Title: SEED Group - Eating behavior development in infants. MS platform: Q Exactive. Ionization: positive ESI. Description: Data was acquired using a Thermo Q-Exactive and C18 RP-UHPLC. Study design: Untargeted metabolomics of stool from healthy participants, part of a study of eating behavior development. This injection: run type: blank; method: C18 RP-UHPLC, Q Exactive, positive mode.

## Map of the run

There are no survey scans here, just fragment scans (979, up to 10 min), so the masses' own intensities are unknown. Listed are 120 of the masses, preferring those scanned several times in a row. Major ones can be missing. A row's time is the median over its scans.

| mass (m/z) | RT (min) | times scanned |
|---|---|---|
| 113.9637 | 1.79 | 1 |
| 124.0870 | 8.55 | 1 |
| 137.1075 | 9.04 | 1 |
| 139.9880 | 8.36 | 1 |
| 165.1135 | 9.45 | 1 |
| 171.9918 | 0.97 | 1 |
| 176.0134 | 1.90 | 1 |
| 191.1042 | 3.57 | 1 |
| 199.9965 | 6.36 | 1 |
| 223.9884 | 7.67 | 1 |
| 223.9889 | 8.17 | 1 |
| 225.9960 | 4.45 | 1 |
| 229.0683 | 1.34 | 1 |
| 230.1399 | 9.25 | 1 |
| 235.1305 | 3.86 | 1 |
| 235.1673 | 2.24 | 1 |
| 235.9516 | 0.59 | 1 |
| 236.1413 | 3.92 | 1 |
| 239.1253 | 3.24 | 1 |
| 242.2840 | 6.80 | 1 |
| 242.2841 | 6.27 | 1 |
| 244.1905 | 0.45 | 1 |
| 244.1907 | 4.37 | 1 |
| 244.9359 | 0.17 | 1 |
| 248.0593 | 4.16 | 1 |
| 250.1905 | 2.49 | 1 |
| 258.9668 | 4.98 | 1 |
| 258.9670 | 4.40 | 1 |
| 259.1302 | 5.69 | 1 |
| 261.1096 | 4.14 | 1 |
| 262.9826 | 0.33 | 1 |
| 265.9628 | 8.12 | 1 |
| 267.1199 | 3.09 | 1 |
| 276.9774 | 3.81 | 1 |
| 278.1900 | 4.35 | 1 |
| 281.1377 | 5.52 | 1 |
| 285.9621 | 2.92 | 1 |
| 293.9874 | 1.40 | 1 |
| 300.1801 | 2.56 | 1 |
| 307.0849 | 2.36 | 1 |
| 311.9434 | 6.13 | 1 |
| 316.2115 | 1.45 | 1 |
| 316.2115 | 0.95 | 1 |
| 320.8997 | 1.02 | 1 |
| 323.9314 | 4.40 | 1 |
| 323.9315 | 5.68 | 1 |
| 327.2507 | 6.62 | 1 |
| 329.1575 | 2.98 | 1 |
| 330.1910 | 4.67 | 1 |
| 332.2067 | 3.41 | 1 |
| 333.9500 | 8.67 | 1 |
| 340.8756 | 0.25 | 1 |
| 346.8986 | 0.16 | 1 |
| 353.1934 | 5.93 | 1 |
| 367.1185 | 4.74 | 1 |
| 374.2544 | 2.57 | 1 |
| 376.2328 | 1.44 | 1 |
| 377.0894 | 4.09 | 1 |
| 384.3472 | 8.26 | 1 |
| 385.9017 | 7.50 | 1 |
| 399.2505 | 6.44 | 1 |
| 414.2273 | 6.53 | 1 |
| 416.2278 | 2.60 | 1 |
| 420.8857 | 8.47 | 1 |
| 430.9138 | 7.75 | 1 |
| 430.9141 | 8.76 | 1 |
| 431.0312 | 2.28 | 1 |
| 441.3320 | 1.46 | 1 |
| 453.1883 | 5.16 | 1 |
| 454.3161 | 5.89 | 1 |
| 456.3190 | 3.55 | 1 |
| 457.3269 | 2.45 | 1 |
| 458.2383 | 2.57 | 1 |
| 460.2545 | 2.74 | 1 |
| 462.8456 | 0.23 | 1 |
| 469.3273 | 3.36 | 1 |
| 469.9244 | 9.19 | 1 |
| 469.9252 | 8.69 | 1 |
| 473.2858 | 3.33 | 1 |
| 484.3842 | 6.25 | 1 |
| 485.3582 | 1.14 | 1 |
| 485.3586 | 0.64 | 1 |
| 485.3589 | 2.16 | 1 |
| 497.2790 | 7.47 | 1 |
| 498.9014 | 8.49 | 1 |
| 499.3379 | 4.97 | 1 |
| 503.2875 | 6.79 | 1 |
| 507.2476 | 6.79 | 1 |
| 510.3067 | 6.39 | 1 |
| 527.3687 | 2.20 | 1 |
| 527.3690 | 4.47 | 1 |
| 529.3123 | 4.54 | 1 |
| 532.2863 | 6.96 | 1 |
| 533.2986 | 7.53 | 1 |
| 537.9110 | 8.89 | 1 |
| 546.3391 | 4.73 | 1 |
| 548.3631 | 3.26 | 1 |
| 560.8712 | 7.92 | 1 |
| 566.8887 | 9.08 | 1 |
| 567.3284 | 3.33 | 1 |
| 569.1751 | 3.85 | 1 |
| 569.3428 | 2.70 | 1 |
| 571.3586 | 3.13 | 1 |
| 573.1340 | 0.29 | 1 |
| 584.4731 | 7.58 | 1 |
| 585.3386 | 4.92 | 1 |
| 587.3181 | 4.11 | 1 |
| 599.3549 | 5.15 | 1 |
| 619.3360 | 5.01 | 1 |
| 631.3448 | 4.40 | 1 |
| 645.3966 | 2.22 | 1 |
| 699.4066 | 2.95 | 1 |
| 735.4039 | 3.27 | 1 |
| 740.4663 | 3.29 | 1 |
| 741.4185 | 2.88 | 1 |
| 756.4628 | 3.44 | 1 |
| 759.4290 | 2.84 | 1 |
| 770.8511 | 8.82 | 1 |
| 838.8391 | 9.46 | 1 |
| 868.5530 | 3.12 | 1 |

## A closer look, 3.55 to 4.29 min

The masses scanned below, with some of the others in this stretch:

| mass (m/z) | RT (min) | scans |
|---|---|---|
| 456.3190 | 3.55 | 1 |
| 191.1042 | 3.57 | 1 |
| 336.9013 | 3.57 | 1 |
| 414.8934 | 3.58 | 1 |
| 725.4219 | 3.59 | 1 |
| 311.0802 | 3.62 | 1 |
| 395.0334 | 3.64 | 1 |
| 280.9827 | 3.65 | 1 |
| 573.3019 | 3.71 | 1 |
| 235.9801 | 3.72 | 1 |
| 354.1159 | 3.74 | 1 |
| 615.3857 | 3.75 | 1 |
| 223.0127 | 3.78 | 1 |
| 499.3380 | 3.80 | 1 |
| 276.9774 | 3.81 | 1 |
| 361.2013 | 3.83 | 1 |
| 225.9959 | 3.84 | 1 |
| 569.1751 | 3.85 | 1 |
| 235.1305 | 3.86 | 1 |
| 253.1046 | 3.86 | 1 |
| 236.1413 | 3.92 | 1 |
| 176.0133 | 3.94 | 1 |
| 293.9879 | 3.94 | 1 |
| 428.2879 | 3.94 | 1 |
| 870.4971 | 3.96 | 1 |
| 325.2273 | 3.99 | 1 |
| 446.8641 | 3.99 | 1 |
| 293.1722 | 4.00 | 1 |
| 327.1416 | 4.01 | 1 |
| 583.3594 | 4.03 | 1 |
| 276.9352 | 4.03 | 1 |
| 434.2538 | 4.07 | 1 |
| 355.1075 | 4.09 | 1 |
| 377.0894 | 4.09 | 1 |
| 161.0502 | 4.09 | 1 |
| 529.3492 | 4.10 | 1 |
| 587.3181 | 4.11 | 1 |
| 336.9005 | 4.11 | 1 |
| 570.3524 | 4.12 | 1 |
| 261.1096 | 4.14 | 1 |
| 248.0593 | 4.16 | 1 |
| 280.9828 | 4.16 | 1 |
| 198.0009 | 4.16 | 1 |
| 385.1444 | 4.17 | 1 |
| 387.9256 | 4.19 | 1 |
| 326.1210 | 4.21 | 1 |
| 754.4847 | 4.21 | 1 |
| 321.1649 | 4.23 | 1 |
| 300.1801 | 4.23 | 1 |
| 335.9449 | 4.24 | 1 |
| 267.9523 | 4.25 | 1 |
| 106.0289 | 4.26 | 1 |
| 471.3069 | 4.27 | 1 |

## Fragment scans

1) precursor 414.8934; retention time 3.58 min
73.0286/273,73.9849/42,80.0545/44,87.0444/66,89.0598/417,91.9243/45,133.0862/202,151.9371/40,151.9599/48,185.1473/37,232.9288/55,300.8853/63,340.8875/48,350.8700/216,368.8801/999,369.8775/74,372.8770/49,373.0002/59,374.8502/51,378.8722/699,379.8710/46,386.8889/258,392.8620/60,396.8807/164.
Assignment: Likely inorganic or metal-containing ion. Confidence 0.80.

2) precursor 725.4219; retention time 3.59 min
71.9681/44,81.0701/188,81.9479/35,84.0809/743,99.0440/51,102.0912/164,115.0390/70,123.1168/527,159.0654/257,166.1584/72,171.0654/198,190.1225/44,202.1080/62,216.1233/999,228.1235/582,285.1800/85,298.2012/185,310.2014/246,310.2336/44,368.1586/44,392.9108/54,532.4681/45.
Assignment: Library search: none. Tentative formulas, best first: C37H61N2O12+ 0.16. Small ions: 166.1584 C11H20N+, 123.1168 C9H15+, 115.0390 C5H7O3+, 84.0809 C5H10N+, 81.0701 C6H9+. Possible markers: 84.0809 (lysine or pipecolate immonium).

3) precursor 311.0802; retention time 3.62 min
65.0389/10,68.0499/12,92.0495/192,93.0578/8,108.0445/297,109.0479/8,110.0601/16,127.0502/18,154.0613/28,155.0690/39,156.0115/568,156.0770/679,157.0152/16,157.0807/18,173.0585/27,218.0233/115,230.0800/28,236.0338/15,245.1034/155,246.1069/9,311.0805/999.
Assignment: [M+H]+ of Sulfadimethoxine (C12H14N4O4S); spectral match. c1(OC)nc(NS(=O)(=O)c2ccc(N)cc2)cc(OC)n1 Could also be Sulfadoxine (COc1ncnc(NS(=O)(=O)c2ccc(N)cc2)c1OC).
Annotated peaks: 311.0805 precursor | 245.1034 C12H13N4O2+ (H2O2S lost) | 218.0233 C6H8N3O4S+ (C6H7N lost) | 156.0770 C6H10N3O2+ | 156.0115 C6H6NO2S+ | 154.0613 C6H8N3O2+ | 127.0502 C5H7N2O2+ | 110.0601 C6H8NO+ | 108.0445 C6H6NO+ | 92.0495 C6H6N+ | 65.0389 C5H5+

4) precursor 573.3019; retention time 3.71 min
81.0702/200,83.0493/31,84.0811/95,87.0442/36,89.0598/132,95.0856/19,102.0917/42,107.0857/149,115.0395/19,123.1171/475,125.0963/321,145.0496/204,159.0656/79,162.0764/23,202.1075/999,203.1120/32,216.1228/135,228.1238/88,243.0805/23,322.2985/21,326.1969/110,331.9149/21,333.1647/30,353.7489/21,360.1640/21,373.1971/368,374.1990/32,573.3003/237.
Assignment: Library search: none. Tentative formulas, best first: C27H45N2O11+ 0.29. Small ions: 125.0963 C8H13O+, 123.1171 C9H15+, 107.0857 C8H11+, 89.0598 C4H9O2+, 84.0811 C5H10N+, 81.0702 C6H9+.

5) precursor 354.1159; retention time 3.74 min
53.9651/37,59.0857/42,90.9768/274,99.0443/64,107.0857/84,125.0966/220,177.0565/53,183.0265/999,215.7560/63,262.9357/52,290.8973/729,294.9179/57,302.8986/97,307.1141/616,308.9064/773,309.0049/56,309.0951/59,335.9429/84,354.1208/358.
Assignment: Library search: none. No formula scored well. Small ions: 125.0966 C8H13O+, 107.0857 C8H11+, 99.0443 C5H7O2+.

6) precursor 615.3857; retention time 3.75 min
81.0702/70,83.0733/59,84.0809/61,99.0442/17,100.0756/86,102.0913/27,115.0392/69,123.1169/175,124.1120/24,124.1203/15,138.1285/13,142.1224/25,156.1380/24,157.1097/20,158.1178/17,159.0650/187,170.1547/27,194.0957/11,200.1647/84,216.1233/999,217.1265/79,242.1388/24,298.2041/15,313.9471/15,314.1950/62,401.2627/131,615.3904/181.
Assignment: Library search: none. Tentative formulas, best first: C31H55N2O10+ 0.16. Small ions: 123.1169 C9H15+, 115.0392 C5H7O3+, 84.0809 C5H10N+, 81.0702 C6H9+.

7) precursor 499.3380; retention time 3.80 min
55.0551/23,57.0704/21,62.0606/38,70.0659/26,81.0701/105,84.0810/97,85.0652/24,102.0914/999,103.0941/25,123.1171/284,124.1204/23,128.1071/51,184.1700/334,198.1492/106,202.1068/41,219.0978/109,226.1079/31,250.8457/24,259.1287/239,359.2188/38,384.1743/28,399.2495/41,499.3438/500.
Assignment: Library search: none. Tentative formulas, best first: C26H47N2O7+ 0.29. Small ions: 128.1071 C7H14NO+, 123.1171 C9H15+, 102.0914 C5H12NO+, 84.0810 C5H10N+, 81.0701 C6H9+.

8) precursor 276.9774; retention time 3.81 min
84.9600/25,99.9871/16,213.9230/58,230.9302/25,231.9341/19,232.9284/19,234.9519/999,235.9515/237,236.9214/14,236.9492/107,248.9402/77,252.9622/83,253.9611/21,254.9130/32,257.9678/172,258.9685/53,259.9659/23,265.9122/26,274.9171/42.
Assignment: Likely inorganic or metal-containing ion. Confidence 0.80.

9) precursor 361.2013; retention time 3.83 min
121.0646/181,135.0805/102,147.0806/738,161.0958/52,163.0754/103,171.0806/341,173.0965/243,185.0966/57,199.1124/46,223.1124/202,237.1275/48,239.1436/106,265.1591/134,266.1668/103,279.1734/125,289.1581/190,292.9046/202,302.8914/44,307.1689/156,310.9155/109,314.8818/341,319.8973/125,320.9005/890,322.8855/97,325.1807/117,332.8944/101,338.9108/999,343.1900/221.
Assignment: Ion C21H29O5+, likely [M+H]+ of C21H28O5; structure open. Much of the strong signal is not assigned to this ion.

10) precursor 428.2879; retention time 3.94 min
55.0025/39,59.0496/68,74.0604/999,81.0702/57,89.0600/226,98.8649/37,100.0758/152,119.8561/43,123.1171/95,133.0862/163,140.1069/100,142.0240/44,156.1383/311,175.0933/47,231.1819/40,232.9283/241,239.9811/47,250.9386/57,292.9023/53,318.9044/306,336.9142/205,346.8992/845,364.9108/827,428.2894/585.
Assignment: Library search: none. No formula scored well. Small ions: 156.1383 C9H18NO+, 133.0862 C6H13O3+, 123.1171 C9H15+, 100.0758 C5H10NO+, 89.0600 C4H9O2+, 81.0702 C6H9+, 74.0604 C3H8NO+, 59.0496 C3H7O+. Possible markers: 133.0862 (polyethylene glycol unit), 89.0600 (polyethylene glycol unit).

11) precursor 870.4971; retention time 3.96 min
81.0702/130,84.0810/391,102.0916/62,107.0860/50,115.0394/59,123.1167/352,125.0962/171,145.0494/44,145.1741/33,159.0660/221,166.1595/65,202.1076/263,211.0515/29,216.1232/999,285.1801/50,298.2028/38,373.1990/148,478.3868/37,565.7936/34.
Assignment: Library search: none. No formula scored well. Small ions: 166.1595 C11H20N+, 125.0962 C8H13O+, 123.1167 C9H15+, 115.0394 C5H7O3+, 107.0860 C8H11+, 102.0916 C5H12NO+, 84.0810 C5H10N+, 81.0702 C6H9+. Possible markers: 84.0810 (lysine or pipecolate immonium).

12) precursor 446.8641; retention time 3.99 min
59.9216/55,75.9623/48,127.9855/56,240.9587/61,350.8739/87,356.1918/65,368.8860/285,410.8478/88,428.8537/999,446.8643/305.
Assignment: Likely inorganic or metal-containing ion. Confidence 0.80.

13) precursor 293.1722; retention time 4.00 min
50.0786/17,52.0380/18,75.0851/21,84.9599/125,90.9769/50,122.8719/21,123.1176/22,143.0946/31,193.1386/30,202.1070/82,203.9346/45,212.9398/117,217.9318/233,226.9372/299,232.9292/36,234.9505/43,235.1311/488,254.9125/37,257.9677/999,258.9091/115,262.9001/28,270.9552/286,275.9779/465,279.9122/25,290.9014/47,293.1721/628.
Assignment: Ion formula probably C15H26NaO4+. This scan alone may not settle the call. Much of the strong signal is not assigned to this ion.

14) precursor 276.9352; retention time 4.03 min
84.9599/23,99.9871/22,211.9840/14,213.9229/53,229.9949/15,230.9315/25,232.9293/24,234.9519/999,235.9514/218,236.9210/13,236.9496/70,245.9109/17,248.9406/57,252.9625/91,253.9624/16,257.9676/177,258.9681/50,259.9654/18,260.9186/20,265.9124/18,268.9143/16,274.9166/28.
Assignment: Likely inorganic or metal-containing ion. Confidence 0.80.

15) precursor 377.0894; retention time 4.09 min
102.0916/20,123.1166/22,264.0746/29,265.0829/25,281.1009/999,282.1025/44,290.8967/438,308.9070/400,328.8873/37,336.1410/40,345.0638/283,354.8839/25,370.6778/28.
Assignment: Ion C14H18N4NaO5S+, likely [M+Na]+ of C14H18N4O5S; structure open. Another ion of the same compound would help confirm this. Confidence 0.90.
Annotated peaks: 345.0638 C13H14N4NaO4S+ (CH4O lost) | 281.1009 C13H14N4NaO2+ (CH4O3S lost)

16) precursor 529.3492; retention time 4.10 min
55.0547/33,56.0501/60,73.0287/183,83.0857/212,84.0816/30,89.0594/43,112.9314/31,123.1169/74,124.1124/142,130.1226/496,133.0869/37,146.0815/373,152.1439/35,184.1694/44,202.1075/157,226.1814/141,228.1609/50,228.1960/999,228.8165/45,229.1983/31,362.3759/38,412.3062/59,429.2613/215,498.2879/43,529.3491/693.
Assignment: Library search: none. Tentative formulas, best first: C27H49N2O8+ 0.09. Small ions: 146.0815 C6H12NO3+, 124.1124 C8H14N+, 123.1169 C9H15+, 83.0857 C6H11+, 73.0287 C3H5O2+, 56.0501 C3H6N+.

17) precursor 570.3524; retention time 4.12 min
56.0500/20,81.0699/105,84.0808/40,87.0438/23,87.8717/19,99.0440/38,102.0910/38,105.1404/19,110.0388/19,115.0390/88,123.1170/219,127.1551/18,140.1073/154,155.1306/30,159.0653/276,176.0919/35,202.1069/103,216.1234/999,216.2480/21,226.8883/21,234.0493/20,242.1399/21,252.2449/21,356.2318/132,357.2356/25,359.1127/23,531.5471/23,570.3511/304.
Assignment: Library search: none. Tentative formulas, best first: C28H54NNaO7P+ 0.18; C30H53NO7P+ 0.09. Small ions: 140.1073 C8H14NO+, 123.1170 C9H15+, 115.0390 C5H7O3+, 81.0699 C6H9+.

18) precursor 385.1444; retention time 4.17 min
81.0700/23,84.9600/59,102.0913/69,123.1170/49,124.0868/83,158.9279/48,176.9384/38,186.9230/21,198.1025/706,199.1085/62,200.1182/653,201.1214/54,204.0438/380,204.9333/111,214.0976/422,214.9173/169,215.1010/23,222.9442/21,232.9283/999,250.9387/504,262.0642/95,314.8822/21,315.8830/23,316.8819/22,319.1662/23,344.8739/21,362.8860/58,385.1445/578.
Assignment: Ion C18H21N6O2S+, likely [M+H]+ of C18H20N6O2S; structure open. Confidence 0.95.
Possible structures for C18H20N6O2S [M+H]+ (probability): Cc1cc(C)nc(Nc2ccc(S(=O)(=O)Nc3nc(C)cc(C)n3)cc2)n1 (in silico) 23% | none of these 77%
Annotated peaks: 385.1445 precursor | 262.0642 C12H12N3O2S+ | 214.0976 C12H12N3O+ | 200.1182 C12H14N3+ | 124.0868 C6H10N3+ | 123.1170 C9H15+ | 102.0913 C5H12NO+

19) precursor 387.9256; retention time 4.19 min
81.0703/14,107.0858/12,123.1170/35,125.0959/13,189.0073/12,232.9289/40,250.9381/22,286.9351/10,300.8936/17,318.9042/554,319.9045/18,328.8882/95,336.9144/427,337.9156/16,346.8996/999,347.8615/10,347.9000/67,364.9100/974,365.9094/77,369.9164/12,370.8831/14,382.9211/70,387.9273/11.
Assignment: Likely inorganic or metal-containing ion. Confidence 0.80.

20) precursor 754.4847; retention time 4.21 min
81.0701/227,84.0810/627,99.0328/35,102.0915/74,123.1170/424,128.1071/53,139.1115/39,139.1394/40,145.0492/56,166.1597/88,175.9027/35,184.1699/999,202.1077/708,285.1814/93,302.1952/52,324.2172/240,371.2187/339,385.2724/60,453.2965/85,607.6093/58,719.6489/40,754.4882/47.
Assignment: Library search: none. Tentative formulas, best first: C37H73NO12P+ 0.25. Small ions: 166.1597 C11H20N+, 128.1071 C7H14NO+, 123.1170 C9H15+, 102.0915 C5H12NO+, 84.0810 C5H10N+, 81.0701 C6H9+. Possible markers: 84.0810 (lysine or pipecolate immonium).

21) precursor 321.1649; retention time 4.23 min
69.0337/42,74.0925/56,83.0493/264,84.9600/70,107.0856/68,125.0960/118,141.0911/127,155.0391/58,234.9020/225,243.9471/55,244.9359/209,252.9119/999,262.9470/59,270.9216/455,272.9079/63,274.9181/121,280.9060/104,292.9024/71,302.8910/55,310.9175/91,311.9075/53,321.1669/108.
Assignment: Ion formula probably C13H25N2O7+. Another ion of the same compound would help confirm this. Much of the strong signal is not assigned to this ion.

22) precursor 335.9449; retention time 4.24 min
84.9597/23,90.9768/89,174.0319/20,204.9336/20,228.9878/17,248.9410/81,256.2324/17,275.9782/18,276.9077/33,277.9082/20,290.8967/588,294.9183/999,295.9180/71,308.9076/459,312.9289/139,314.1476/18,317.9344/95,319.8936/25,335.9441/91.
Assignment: Likely inorganic or metal-containing ion. Confidence 0.80.

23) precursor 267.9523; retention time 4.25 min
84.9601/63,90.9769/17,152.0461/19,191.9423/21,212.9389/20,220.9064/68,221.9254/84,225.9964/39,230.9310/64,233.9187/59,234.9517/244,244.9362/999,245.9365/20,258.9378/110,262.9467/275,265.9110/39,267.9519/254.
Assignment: Likely inorganic or metal-containing ion. Confidence 0.80.

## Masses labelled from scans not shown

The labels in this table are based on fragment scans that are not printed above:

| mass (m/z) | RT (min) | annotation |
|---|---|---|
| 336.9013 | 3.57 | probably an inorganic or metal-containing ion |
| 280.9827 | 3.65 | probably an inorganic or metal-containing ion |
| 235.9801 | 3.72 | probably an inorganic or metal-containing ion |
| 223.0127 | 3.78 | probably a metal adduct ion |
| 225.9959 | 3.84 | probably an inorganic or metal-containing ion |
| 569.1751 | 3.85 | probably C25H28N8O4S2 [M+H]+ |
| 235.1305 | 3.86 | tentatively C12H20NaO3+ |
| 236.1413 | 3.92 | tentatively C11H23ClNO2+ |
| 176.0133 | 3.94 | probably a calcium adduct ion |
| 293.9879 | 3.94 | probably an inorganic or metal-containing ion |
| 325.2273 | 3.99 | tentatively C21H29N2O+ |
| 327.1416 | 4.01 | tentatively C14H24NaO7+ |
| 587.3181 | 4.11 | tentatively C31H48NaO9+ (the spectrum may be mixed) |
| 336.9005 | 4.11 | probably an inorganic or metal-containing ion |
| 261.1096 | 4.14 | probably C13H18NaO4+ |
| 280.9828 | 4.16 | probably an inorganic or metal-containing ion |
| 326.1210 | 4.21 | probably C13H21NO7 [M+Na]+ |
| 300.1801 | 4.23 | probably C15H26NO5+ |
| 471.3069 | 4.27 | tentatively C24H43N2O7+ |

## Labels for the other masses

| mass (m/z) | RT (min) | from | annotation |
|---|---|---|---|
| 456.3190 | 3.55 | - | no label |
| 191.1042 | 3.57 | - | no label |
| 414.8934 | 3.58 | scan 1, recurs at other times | probably an inorganic or metal-containing ion (perhaps background, or a peak's tail) |
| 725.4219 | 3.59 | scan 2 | no label |
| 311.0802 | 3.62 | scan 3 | putatively Sulfadimethoxine or an isomer, C12H14N4O4S [M+H]+, often an added standard |
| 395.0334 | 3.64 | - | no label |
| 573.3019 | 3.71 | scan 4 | no label |
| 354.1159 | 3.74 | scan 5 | no label |
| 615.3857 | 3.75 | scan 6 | no label |
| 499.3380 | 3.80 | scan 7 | no label |
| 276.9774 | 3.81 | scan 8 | probably an inorganic or metal-containing ion |
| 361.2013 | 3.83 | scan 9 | probably C21H28O5 [M+H]+ (the spectrum may be mixed) |
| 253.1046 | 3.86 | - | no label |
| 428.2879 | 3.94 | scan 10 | no label |
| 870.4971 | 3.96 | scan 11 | no label |
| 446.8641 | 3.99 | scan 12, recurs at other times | probably an inorganic or metal-containing ion (perhaps background, or a peak's tail) |
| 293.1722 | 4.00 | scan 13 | tentatively C15H26NaO4+ (the spectrum may be mixed) |
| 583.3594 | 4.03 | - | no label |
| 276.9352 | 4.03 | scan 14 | probably an inorganic or metal-containing ion |
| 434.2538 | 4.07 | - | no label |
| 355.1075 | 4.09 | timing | probably [M+H]+ of the molecule that gives 377.0894 (C14H18N4O5S) |
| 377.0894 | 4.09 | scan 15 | probably C14H18N4O5S [M+Na]+ |
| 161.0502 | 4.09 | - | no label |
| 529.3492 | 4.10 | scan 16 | no label |
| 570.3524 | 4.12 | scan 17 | no label |
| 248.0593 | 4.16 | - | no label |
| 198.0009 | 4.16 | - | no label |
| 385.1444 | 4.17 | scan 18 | probably C18H20N6O2S [M+H]+ |
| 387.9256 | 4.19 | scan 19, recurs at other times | probably an inorganic or metal-containing ion (perhaps background, or a peak's tail) |
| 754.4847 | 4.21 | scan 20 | no label |
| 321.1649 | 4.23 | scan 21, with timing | probably [M+NH4]+ of the molecule that gives 326.1210 (C13H21NO7) |
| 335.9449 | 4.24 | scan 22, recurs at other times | probably an inorganic or metal-containing ion (perhaps background, or a peak's tail) |
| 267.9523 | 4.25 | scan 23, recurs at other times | probably an inorganic or metal-containing ion (perhaps background, or a peak's tail) |
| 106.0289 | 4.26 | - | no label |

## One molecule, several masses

- At 4.09 min, 2 masses probably come from one molecule, C14H18N4O5S: 377.0894 [M+Na]+ and 355.1075 [M+H]+.
- At 4.21 min, 2 masses probably come from one molecule, C13H21NO7: 326.1210 [M+Na]+ and 321.1649 [M+NH4]+.